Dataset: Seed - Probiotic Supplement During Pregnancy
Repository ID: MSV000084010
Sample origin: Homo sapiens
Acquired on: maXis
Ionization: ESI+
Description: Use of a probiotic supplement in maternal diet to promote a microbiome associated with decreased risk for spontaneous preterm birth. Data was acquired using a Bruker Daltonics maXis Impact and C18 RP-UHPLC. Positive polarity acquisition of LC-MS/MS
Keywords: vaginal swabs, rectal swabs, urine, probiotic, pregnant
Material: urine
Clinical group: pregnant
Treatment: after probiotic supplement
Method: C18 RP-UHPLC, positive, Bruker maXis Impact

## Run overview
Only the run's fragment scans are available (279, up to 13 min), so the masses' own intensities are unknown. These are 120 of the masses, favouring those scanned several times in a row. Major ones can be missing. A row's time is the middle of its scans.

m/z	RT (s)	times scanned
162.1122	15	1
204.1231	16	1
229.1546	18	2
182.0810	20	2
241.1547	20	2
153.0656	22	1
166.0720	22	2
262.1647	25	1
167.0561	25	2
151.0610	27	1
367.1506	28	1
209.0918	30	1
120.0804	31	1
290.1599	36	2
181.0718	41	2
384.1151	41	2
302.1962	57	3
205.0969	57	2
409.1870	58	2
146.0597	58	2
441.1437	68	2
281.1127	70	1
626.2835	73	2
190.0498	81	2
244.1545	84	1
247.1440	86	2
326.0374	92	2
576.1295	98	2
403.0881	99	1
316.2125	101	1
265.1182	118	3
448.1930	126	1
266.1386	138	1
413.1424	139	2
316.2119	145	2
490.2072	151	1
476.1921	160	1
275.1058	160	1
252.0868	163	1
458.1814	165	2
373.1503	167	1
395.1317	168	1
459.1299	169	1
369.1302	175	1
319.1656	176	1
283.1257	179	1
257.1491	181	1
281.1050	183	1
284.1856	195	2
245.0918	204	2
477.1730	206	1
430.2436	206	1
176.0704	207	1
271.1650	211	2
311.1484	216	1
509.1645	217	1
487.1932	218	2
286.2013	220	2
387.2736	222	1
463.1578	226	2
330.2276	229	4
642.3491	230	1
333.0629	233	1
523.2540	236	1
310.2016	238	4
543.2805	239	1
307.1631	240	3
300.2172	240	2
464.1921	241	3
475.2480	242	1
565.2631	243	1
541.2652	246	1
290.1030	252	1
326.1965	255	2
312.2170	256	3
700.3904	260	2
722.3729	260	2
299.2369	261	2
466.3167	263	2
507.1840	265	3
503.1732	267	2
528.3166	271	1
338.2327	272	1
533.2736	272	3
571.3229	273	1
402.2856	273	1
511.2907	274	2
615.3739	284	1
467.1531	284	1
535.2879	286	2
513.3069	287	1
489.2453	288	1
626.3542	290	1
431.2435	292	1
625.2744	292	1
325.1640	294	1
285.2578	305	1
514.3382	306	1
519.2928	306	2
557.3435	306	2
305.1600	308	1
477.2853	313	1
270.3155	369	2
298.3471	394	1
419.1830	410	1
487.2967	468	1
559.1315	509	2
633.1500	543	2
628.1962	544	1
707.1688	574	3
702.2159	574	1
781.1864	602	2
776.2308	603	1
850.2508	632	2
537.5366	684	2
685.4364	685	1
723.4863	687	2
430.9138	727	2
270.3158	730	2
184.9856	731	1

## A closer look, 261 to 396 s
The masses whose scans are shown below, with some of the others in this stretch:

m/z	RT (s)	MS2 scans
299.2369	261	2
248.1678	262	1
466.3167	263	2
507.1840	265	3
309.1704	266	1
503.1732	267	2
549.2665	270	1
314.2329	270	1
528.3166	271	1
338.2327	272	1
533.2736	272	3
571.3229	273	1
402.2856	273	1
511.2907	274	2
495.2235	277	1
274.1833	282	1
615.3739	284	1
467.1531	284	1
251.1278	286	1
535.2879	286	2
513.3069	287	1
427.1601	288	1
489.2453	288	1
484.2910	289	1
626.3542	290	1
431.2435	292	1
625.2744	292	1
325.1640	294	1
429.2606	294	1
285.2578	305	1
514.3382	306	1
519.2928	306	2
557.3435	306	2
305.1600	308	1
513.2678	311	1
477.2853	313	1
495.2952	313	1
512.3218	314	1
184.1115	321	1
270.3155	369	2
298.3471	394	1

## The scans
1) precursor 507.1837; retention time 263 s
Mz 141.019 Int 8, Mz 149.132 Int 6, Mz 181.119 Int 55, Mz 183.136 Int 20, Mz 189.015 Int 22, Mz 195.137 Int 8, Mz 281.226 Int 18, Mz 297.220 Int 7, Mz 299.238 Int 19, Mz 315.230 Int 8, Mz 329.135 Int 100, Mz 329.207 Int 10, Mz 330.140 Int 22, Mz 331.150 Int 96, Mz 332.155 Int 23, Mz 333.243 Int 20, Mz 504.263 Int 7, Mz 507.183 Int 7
Ion C23H32NaO11+, likely [M+Na]+ of C23H32O11; structure open.
Peak assignments: 149.132 C11H17+; 181.119 C9H18NaO2+; 189.015 C8H6NaO4+; 195.137 C12H19O2+; 329.135 C17H22NaO5+ loss of C6H10O6; 329.207 C19H30NaO3+ loss of C4H2O8; 331.150 C17H24NaO5+ loss of C6H8O6; 507.183 C23H32NaO11+ precursor

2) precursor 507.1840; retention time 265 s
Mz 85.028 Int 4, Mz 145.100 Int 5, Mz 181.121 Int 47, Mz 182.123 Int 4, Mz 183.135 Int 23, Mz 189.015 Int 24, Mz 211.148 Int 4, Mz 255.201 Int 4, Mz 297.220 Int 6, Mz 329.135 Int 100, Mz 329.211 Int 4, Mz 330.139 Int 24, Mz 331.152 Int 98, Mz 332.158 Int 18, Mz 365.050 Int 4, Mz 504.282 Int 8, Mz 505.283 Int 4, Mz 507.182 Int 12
Ion C23H32NaO11+, likely [M+Na]+ of C23H32O11; structure open.
Peak assignments: 145.100 C11H13+; 181.121 C11H17O2+; 183.135 C9H20NaO2+; 189.015 C8H6NaO4+; 329.135 C17H22NaO5+ loss of C6H10O6; 331.152 C17H24NaO5+ loss of C6H8O6; 507.182 C23H32NaO11+ precursor

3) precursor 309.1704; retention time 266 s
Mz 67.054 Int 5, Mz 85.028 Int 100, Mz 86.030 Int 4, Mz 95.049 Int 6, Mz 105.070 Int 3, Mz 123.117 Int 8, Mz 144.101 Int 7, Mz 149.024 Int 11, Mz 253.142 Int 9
Formula candidates: C17H25O5+ 0.64. If right, neutral C17H24O5, [M+H]+. Assuming C17H25O5+: assigned product ions: 253.142 C14H21O4+, 149.024 C8H5O3+, 123.117 C9H15+, 95.049 C6H7O+, 85.028 C4H5O2+, 67.054 C5H7+. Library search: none.

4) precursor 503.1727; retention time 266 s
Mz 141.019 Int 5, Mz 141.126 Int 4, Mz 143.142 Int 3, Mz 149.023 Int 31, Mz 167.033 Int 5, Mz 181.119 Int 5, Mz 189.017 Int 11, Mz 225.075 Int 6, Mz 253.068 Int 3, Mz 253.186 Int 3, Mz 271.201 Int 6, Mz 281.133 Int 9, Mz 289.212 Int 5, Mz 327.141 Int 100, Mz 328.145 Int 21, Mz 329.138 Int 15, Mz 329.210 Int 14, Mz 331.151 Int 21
Tentative composition C20H32NaO13+.
Peak assignments: 141.019 C6H5O4+; 149.023 C8H5O3+; 167.033 C8H7O4+; 181.119 C9H18NaO2+; 225.075 C11H13O5+; 327.141 C14H24NaO7+ loss of C6H8O6; 329.138 C19H21O5+; 331.151 C17H24NaO5+ loss of C3H8O8

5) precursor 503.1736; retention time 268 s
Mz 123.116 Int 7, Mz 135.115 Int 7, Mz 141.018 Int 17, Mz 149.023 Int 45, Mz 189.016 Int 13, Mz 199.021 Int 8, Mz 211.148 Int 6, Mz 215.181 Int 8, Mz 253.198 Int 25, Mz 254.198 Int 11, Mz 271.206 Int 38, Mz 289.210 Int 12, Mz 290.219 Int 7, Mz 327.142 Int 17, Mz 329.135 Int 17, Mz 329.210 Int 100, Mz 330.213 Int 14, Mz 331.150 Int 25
Precursor loses C6H8O6 to 327.142. By mass alone: 141.018 C6H5O4+, 123.116 C9H15+. Formula: undetermined. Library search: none.

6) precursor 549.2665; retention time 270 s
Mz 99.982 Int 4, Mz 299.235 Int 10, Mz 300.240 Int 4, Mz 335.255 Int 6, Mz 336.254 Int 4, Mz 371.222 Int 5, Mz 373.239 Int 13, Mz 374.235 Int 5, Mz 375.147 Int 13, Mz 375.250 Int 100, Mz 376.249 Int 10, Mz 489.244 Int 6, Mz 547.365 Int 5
Ion C27H42NaO10+, likely [M+Na]+ of C27H42O10; structure open. Class: Steroids and steroid derivatives. This scan alone may not settle the call.
Peak assignments: 299.235 C21H31O+; 335.255 C19H36NaO3+; 371.222 C23H31O4+; 489.244 C25H38NaO8+ loss of C2H4O2

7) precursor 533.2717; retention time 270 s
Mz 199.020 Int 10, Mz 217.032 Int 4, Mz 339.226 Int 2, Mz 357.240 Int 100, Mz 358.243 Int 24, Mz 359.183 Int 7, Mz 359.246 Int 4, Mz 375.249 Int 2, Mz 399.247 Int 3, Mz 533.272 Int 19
Ion C27H42NaO9+, likely [M+Na]+ of C27H42O9; structure open. Class: Steroids and steroid derivatives.
Candidates for C27H42O9 [M+Na]+, with the chance of each: 17alpha-hydroxypregnanolone glucuronide, CC(=O)C1(O)CCC2C3CCC4CC(OC5OC(C(=O)O)C(O)C(O)C5O)CCC4(C)C3CCC21C: 0.08; CC12CCC(O)CC1CCC1C2CCC2(C)C(C(=O)COC3OC(C(=O)O)C(O)C(O)C3O)CCC12: 0.06; something else: 0.86
Peak assignments: 199.020 C6H8NaO6+; 217.032 C6H10NaO7+; 357.240 C21H34NaO3+ loss of C6H8O6; 533.272 C27H42NaO9+ precursor

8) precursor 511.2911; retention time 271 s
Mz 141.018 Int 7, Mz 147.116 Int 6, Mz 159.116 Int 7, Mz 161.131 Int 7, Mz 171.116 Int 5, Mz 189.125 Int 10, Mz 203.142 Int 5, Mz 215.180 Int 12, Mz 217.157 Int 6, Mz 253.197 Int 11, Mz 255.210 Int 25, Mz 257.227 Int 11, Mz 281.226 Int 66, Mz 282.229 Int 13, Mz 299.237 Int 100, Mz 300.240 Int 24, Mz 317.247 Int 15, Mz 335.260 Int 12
Appears at about the same time as scan 7, and the two masses fit one molecule, C27H42O9, as [M+Na]+ there and [M+H]+ here. Tentatively 17alpha-hydroxypregnanolone glucuronide, CC(=O)C1(O)CCC2C3CCC4CC(OC5OC(C(=O)O)C(O)C(O)C5O)CCC4(C)C3CCC21C or a related isomer (C27H42O9, [M+H]+). Class: Steroids and steroid derivatives.
Candidates for C27H42O9 [M+H]+, with the chance of each: 17alpha-hydroxypregnanolone glucuronide, CC(=O)C1(O)CCC2C3CCC4CC(OC5OC(C(=O)O)C(O)C(O)C5O)CCC4(C)C3CCC21C: 0.23; CC12CCC(O)CC1CCC1C2CCC2(C)C(C(=O)COC3OC(C(=O)O)C(O)C(O)C3O)CCC12: 0.06; something else: 0.71
Peak assignments: 141.018 C6H5O4+; 147.116 C11H15+; 159.116 C12H15+; 161.131 C12H17+; 171.116 C13H15+; 203.142 C14H19O+; 215.180 C16H23+; 217.157 C15H21O+; 255.210 C19H27+; 257.227 C19H29+; 281.226 C21H29+; 299.237 C21H31O+; 317.247 C21H33O2+ loss of C6H10O7

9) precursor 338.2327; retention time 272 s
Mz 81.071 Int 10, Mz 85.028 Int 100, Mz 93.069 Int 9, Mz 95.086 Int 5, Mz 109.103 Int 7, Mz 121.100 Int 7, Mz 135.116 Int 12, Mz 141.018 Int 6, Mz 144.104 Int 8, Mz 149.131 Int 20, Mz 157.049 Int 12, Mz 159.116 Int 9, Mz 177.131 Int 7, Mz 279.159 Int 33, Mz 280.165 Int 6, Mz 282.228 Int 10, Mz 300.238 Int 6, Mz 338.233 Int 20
Tentative composition C19H32NO4+. Another ion of the same compound would help confirm this.
Peak assignments: 81.071 C6H9+; 85.028 C4H5O2+; 95.086 C7H11+; 135.116 C10H15+; 141.018 C6H5O4+ loss of C13H27N; 157.049 C7H9O4+ loss of C12H23N; 159.116 C12H15+ loss of C7H17NO4; 279.159 C16H23O4+ loss of C3H9N; 338.233 C19H32NO4+ precursor

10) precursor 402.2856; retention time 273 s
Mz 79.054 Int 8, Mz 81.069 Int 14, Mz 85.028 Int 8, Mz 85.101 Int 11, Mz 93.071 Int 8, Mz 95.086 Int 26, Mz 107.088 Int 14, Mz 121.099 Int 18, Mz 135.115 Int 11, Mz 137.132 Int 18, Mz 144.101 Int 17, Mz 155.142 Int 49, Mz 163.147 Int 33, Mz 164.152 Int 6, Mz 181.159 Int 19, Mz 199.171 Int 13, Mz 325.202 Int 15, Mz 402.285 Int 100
Ion C21H40NO6+, likely [M+H]+ of C21H39NO6; structure open.
Peak assignments: 79.054 C6H7+; 81.069 C6H9+; 85.028 C4H5O2+; 85.101 C6H13+; 95.086 C7H11+; 137.132 C10H17+; 144.101 C7H14NO2+; 155.142 C10H19O+; 181.159 C12H21O+; 402.285 C21H40NO6+ precursor

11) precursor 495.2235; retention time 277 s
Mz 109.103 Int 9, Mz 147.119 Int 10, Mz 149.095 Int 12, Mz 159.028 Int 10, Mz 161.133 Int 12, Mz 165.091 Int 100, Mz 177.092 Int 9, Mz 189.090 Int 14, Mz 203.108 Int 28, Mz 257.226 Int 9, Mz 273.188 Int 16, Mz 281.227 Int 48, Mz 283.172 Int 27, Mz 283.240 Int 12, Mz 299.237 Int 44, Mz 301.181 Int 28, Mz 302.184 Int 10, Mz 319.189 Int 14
Tentative composition C25H35O10+. This scan alone may not settle the call.
Peak assignments: 149.095 C10H13O+; 159.028 C6H7O5+; 161.133 C12H17+; 165.091 C10H13O2+; 189.090 C12H13O2+; 257.226 C19H29+; 281.227 C21H29+; 283.240 C21H31+; 299.237 C21H31O+ loss of C4H4O9; 319.189 C19H27O4+ loss of C6H8O6

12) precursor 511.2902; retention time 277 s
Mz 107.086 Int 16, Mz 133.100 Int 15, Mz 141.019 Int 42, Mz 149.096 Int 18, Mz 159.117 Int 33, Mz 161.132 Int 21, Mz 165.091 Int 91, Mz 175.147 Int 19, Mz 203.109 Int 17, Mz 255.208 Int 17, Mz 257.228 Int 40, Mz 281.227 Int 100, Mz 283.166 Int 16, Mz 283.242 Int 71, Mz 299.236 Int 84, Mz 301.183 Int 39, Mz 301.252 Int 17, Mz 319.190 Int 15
Comes out with scan 7, and the two masses fit one molecule, C27H42O9, as [M+Na]+ there and [M+H]+ here. So this ion is probably C27H43O9+.
Peak assignments: 107.086 C8H11+; 133.100 C10H13+; 149.096 C10H13O+; 161.132 C12H17+; 165.091 C10H13O2+; 175.147 C13H19+; 281.227 C21H29+; 283.242 C21H31+; 299.236 C21H31O+; 301.252 C21H33O+; 319.190 C19H27O4+ loss of C8H16O5

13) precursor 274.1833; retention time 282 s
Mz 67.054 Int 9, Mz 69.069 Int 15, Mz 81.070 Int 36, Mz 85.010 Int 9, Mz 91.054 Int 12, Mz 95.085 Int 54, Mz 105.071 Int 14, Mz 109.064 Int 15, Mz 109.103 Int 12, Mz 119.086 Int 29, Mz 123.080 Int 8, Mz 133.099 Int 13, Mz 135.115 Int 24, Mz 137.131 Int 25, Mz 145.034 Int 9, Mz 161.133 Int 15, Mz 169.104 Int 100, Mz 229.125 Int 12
Tentative composition C14H28NO2S+.
Peak assignments: 67.054 C5H7+; 81.070 C6H9+ loss of C8H19NO2S; 85.010 C4H5S+ loss of C10H23NO2; 91.054 C7H7+; 95.085 C7H11+ loss of C7H17NO2S; 109.064 C7H9O+; 119.086 C9H11+; 123.080 C8H11O+; 169.104 C10H17S+ loss of C4H11NO2; 229.125 C12H21O2S+ loss of C2H7N

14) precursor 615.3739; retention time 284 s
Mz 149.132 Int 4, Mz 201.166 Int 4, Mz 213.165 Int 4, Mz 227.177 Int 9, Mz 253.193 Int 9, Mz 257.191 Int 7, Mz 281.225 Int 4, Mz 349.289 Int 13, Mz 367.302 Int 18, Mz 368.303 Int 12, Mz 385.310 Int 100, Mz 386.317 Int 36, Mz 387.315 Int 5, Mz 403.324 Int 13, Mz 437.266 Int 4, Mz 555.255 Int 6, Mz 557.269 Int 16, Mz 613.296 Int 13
Ion C32H55O11+, likely [M+H]+ of C32H54O11; structure open. Class: Steroids and steroid derivatives. This scan alone may not settle the call.
Peak assignments: 149.132 C11H17+; 281.225 C21H29+; 385.310 C26H41O2+; 386.317 C26H42O2+•

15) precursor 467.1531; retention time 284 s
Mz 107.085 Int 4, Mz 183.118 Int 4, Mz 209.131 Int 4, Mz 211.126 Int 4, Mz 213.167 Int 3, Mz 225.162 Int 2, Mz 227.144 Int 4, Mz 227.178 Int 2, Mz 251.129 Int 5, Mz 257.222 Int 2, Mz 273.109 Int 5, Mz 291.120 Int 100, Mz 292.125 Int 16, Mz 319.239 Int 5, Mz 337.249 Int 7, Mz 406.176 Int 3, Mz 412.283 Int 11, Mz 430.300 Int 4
Ion C20H28NaO11+, likely [M+Na]+ of C20H28O11; structure open.
Peak assignments: 273.109 C14H18NaO4+ loss of C6H10O7; 291.120 C14H20NaO5+ loss of C6H8O6

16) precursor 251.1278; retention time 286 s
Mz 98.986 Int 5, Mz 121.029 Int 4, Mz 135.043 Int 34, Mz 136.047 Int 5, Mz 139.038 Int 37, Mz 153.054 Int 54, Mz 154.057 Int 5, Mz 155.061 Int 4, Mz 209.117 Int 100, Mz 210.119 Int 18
Ion C14H19O4+, likely [M+H]+ of C14H18O4; structure open.
Peak assignments: 135.043 C8H7O2+ loss of C6H12O2; 139.038 C7H7O3+ loss of C7H12O; 153.054 C8H9O3+ loss of C6H10O; 209.117 C12H17O3+ loss of C2H2O

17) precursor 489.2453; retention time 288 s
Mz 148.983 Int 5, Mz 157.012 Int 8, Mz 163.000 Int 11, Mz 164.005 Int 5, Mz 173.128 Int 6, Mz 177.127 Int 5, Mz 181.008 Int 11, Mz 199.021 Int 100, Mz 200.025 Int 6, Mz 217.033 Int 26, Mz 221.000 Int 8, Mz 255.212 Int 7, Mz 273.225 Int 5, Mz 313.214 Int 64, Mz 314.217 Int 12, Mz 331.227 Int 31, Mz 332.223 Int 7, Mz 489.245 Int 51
[M+Na]+ of C25H38O8; probably Androsterone glucuronide, CC12CCC3C(CCC4CC(OC5OC(C(=O)O)C(O)C(O)C5O)CCC43C)C1CCC2=O or a near isomer. Class: Steroids and steroid derivatives.
Peak assignments: 157.012 C6H5O5+; 163.000 C6H4NaO4+; 177.127 C12H17O+; 199.021 C6H8NaO6+; 217.033 C8H9O7+; 313.214 C19H30NaO2+ loss of C6H8O6; 331.227 C21H31O3+ loss of C4H7NaO5; 489.245 C25H38NaO8+ precursor

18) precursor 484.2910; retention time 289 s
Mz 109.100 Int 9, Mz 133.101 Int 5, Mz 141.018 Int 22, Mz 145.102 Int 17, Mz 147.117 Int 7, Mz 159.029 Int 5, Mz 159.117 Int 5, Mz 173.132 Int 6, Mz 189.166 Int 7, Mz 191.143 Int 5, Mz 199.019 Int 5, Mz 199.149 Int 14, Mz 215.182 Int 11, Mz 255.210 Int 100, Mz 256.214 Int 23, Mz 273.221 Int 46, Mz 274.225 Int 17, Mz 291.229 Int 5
Comes out with scan 17, and the two masses fit one molecule, C25H38O8, as [M+Na]+ there and [M+NH4]+ here. [M+NH4]+ of C25H38O8; probably Androsterone glucuronide, CC12CCC3C(CCC4CC(OC5OC(C(=O)O)C(O)C(O)C5O)CCC43C)C1CCC2=O or a near isomer. Class: Steroids and steroid derivatives. Another ion of the same compound would help confirm this.
Peak assignments: 133.101 C10H13+; 141.018 C6H5O4+; 147.117 C11H15+; 159.029 C6H7O5+; 159.117 C12H15+; 173.132 C13H17+; 191.143 C13H19O+; 255.210 C19H27+; 273.221 C19H29O+

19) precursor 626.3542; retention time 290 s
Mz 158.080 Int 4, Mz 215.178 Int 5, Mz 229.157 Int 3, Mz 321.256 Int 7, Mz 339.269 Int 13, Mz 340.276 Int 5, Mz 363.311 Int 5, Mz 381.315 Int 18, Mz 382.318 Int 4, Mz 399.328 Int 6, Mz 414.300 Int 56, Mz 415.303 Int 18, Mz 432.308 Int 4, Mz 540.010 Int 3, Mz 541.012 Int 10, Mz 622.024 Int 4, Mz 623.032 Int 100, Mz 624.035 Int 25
Ion C32H52NO11+, likely [M+H]+ of C32H51NO11; structure open. Much of the strong signal is not assigned to this ion.

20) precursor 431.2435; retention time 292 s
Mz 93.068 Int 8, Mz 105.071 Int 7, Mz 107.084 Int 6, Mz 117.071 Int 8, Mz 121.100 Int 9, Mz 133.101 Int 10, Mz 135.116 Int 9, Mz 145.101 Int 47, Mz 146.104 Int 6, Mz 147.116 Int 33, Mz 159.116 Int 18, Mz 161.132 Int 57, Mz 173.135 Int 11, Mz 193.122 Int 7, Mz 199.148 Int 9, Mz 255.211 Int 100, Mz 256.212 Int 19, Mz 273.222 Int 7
[M+H-2H2O]+ of C25H38O8; probably Androsterone glucuronide, CC12CCC3C(CCC4CC(OC5OC(C(=O)O)C(O)C(O)C5O)CCC43C)C1CCC2=O or a near isomer. Class: Steroids and steroid derivatives.
Peak assignments: 133.101 C10H13+; 135.116 C10H15+; 145.101 C11H13+; 147.116 C11H15+; 159.116 C12H15+; 161.132 C12H17+; 193.122 C12H17O2+; 199.148 C15H19+; 255.211 C19H27+ loss of C6H8O6; 273.222 C19H29O+ loss of C6H6O5

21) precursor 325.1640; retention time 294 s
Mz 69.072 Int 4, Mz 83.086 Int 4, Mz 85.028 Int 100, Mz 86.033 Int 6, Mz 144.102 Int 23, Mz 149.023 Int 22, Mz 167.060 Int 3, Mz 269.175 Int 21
By mass alone: 144.102 C7H14NO2+, 85.028 C4H5O2+. Formula: undetermined. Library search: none.

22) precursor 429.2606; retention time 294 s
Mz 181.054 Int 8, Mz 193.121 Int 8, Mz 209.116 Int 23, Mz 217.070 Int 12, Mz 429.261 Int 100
Tentative composition C24H38NaO5+.

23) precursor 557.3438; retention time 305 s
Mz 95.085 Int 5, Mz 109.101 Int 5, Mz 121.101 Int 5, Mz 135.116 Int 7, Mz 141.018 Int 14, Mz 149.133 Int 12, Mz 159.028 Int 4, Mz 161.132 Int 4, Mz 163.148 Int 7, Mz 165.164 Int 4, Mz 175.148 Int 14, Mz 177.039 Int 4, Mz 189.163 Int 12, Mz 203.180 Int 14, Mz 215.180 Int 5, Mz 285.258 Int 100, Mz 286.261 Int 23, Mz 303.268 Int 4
Ion C28H49N2O9+, likely [M+NH4]+ of C28H45NO9; structure open. Class: Steroids and steroid derivatives.
Candidates for C28H45NO9 [M+NH4]+, with the chance of each: CC(OC1OC(C(=O)O)C(O)C(O)C1O)C1CCC2C3CCC4CC(OC(N)=O)CCC4(C)C3CCC12C (in silico): 0.07; CC(OC(N)=O)C1CCC2C3CCC4CC(OC5OC(C(=O)O)C(O)C(O)C5O)CCC4(C)C3CCC12C (in silico): 0.03; something else: 0.90
Peak assignments: 95.085 C7H11+; 109.101 C8H13+; 121.101 C9H13+; 135.116 C10H15+; 141.018 C6H5O4+; 149.133 C11H17+; 159.028 C6H7O5+; 161.132 C12H17+; 163.148 C12H19+; 165.164 C12H21+; 175.148 C13H19+; 189.163 C14H21+; 203.180 C15H23+; 215.180 C16H23+; 285.258 C21H33+; 303.268 C21H35O+

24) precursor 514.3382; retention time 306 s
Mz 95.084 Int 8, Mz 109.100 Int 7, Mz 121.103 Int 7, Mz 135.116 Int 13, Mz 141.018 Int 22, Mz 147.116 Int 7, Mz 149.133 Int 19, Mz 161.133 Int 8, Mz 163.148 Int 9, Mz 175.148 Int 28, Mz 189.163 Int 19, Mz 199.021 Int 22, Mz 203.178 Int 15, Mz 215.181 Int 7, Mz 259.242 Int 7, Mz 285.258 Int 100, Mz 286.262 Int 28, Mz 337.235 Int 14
Tentatively Pregnanediol glucuronide, CC(O)C1CCC2C3CCC4CC(OC5OC(C(=O)O)C(O)C(O)C5O)CCC4(C)C3CCC12C or a related isomer (C27H44O8, [M+NH4]+). Class: Steroids and steroid derivatives.
Peak assignments: 95.084 C7H11+; 109.100 C8H13+; 135.116 C10H15+; 141.018 C6H5O4+; 147.116 C11H15+; 149.133 C11H17+; 161.133 C12H17+; 163.148 C12H19+; 175.148 C13H19+; 189.163 C14H21+; 259.242 C19H31+; 285.258 C21H33+

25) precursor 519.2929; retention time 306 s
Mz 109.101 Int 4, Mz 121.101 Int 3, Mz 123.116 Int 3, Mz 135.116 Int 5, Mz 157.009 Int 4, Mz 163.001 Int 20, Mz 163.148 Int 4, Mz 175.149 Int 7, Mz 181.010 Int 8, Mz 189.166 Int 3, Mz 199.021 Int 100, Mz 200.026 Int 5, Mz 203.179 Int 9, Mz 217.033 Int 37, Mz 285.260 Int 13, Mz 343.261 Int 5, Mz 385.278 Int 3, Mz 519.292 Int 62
Comes out with scan 24, and the two masses fit one molecule, C27H44O8, as [M+NH4]+ there and [M+Na]+ here. [M+Na]+ of C27H44O8; probably Pregnanediol glucuronide, CC(O)C1CCC2C3CCC4CC(OC5OC(C(=O)O)C(O)C(O)C5O)CCC4(C)C3CCC12C or a near isomer. Class: Steroids and steroid derivatives.
Peak assignments: 135.116 C10H15+; 163.001 C6H4NaO4+; 163.148 C12H19+; 181.010 C6H6NaO5+; 199.021 C6H8NaO6+; 203.179 C15H23+; 217.033 C8H9O7+; 519.292 C27H44NaO8+ precursor

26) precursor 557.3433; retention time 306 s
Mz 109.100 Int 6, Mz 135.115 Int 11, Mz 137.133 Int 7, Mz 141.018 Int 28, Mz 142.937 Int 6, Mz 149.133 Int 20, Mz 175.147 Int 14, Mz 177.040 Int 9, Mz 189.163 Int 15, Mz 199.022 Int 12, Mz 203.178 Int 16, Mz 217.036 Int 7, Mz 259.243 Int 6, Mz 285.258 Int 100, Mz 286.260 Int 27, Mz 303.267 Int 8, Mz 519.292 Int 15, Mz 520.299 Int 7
Ion C28H49N2O9+, likely [M+NH4]+ of C28H45NO9; structure open. Class: Steroids and steroid derivatives.
Candidates for C28H45NO9 [M+NH4]+, with the chance of each: CC(OC1OC(C(=O)O)C(O)C(O)C1O)C1CCC2C3CCC4CC(OC(N)=O)CCC4(C)C3CCC12C (in silico): 0.07; CC(OC(N)=O)C1CCC2C3CCC4CC(OC5OC(C(=O)O)C(O)C(O)C5O)CCC4(C)C3CCC12C (in silico): 0.03; something else: 0.90
Peak assignments: 109.100 C8H13+; 137.133 C10H17+; 141.018 C6H5O4+; 149.133 C11H17+; 175.147 C13H19+; 189.163 C14H21+; 203.178 C15H23+; 285.258 C21H33+; 303.267 C21H35O+

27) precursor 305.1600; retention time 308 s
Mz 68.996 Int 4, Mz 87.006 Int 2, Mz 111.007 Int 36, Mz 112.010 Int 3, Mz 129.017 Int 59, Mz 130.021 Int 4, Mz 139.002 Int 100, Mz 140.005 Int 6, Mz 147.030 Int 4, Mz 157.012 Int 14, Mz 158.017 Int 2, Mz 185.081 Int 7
Ion C14H25O7+, likely [M+H]+ of C14H24O7; structure open. Class: Carboxylic acids and derivatives.
Candidates for C14H24O7 [M+H]+, with the chance of each: CCCCOC(=O)CC(O)(CC(=O)OCC)C(=O)OCC: 0.06; 5-butoxy-3-butoxycarbonyl-3-hydroxy-5-oxopentanoic acid, CCCCOC(=O)CC(O)(CC(=O)O)C(=O)OCCCC: 0.05; 1,3-Dibutyl citrate, CCCCOC(=O)CC(O)(CC(=O)OCCCC)C(=O)O: 0.05; something else: 0.84
Peak assignments: 111.007 C5H3O3+; 129.017 C5H5O4+ loss of C9H20O3; 157.012 C6H5O5+; 185.081 C9H13O4+ loss of C5H12O3

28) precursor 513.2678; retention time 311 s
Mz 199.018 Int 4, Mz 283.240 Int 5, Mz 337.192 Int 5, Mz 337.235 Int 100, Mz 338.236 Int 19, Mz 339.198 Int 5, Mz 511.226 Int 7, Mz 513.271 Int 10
Ion C24H42NaO10+, likely [M+Na]+ of C24H42O10; structure open. Class: Fatty Acyls.
Candidates for C24H42O10 [M+Na]+, with the chance of each: 12-O-Glucuronoside-13-hydroxyoctadec-9Z-enoate, CCCCCC(OC1OC(C(=O)O)C(O)C(O)C1O)C(O)CC=CCCCCCCCC(=O)O: 0.08; 10-Hydroxy-octadec-12Z-enoate-9-glucuronide, CCCCCC=CCC(O)C(CCCCCCCC(=O)O)OC1OC(C(=O)O)C(O)C(O)C1O: 0.07; 9-Hydroxy-10-O-glucuronoside-12Z-octadecenoate, CCCCCC=CCC(OC1OC(C(=O)O)C(O)C(O)C1O)C(O)CCCCCCCC(=O)O: 0.07; 12-Hydroxy-13-O-glucuronoside-octadec-9Z-enoate, CCCCCC(O)C(CC=CCCCCCCCC(=O)O)OC1OC(C(=O)O)C(O)C(O)C1O: 0.04; something else: 0.74

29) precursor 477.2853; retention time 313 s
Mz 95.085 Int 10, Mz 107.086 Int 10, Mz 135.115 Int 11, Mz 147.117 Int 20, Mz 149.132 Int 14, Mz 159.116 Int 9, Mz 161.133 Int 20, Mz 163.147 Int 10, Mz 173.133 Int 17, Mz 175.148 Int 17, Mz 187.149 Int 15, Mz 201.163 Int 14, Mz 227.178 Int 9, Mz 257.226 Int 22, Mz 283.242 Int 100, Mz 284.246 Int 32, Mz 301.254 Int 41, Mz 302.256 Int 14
Tentative composition C27H41O7+. Class: Steroids and steroid derivatives.
Peak assignments: 95.085 C7H11+; 107.086 C8H11+; 147.117 C11H15+; 149.132 C11H17+; 159.116 C12H15+; 161.133 C12H17+; 163.147 C12H19+; 175.148 C13H19+; 201.163 C15H21+; 227.178 C17H23+; 257.226 C19H29+; 283.242 C21H31+ loss of C6H10O7

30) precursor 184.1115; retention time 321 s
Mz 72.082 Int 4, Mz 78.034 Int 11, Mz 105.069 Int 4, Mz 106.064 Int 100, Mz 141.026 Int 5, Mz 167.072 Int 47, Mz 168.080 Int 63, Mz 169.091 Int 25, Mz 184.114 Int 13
Ion C13H14N+, likely [M+H]+ of C13H13N; structure open. Class: Pyridines and derivatives.
Candidates for C13H13N [M+H]+, with the chance of each: 2-(1-phenylethyl)pyridine, CC(c1ccccc1)c1ccccn1 (in silico): 0.19; something else: 0.81
Peak assignments: 78.034 C5H4N+ loss of C8H10; 105.069 C8H9+ loss of C5H5N; 106.064 C7H8N+ loss of C6H6; 168.080 C12H10N+ loss of CH4

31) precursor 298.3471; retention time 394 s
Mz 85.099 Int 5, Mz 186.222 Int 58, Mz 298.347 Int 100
The ion is C20H44N+. Class: Organonitrogen compounds. This scan alone may not settle the call.
Peak assignments: 186.222 C12H28N+ loss of C8H16; 298.347 C20H44N+ precursor

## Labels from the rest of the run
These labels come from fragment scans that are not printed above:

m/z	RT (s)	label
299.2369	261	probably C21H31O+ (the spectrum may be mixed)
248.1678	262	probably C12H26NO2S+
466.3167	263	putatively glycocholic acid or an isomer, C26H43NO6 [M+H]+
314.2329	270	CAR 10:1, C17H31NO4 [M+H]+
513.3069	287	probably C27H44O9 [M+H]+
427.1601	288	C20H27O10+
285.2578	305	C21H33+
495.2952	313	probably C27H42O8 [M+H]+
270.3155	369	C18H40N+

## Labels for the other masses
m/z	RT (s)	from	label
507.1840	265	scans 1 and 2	probably C23H32O11 [M+Na]+
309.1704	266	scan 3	unassigned
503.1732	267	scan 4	tentatively C20H32NaO13+
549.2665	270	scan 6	probably C27H42O10 [M+Na]+
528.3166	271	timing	probably [M+NH4]+ of the molecule that gives 511.2907 (tentatively 17alpha-hydroxypregnanolone glucuronide or an isomer)
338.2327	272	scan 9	tentatively C19H32NO4+
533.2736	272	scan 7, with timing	probably [M+Na]+ of the molecule that gives 511.2907 (tentatively 17alpha-hydroxypregnanolone glucuronide or an isomer)
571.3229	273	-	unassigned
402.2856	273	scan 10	probably C21H39NO6 [M+H]+
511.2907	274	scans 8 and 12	tentatively 17alpha-hydroxypregnanolone glucuronide or an isomer, C27H42O9 [M+H]+
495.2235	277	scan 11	tentatively C25H35O10+
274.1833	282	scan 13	tentatively C14H28NO2S+
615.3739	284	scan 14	probably C32H54O11 [M+H]+
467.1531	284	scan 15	probably C20H28O11 [M+Na]+
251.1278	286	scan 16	probably C14H18O4 [M+H]+
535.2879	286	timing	probably [M+Na]+ of the molecule that gives 513.3069 (C27H44O9)
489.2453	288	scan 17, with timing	probably [M+Na]+ of the molecule that gives 484.2910 (likely Androsterone glucuronide or an isomer)
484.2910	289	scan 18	likely Androsterone glucuronide or an isomer, C25H38O8 [M+NH4]+
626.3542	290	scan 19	probably C32H51NO11 [M+H]+ (the spectrum may be mixed)
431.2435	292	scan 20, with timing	probably [M+H-2H2O]+ of the molecule that gives 484.2910 (likely Androsterone glucuronide or an isomer)
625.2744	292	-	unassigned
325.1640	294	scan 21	unassigned
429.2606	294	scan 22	tentatively C24H38NaO5+
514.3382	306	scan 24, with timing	probably [M+NH4]+ of the molecule that gives 519.2928 (likely Pregnanediol glucuronide or an isomer)
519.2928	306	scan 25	likely Pregnanediol glucuronide or an isomer, C27H44O8 [M+Na]+
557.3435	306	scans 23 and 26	probably C28H45NO9 [M+NH4]+
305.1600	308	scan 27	probably C14H24O7 [M+H]+
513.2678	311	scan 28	probably C24H42O10 [M+Na]+
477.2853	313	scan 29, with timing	probably [M+H-H2O]+ of the molecule that gives 495.2952 (C27H42O8)
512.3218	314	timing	probably [M+NH4]+ of the molecule that gives 495.2952 (C27H42O8)
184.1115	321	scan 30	probably C13H13N [M+H]+
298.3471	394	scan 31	probably C20H44N+

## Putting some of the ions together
- At 274 s, 3 masses probably come from one molecule, tentatively 17alpha-hydroxypregnanolone glucuronide or an isomer (C27H42O9): 511.2907 [M+H]+, 533.2736 [M+Na]+ and 528.3166 [M+NH4]+.
- At 287 s, 2 masses probably come from one molecule, C27H44O9: 513.3069 [M+H]+ and 535.2879 [M+Na]+.
- At 289 s, 3 masses probably come from one molecule, likely Androsterone glucuronide or an isomer (C25H38O8): 484.2910 [M+NH4]+, 489.2453 [M+Na]+ and 431.2435 [M+H-2H2O]+.
- At 306 s, 2 masses probably come from one molecule, likely Pregnanediol glucuronide or an isomer (C27H44O8): 519.2928 [M+Na]+ and 514.3382 [M+NH4]+.
- At 313 s, 3 masses probably come from one molecule, C27H42O8: 495.2952 [M+H]+, 512.3218 [M+NH4]+ and 477.2853 [M+H-H2O]+.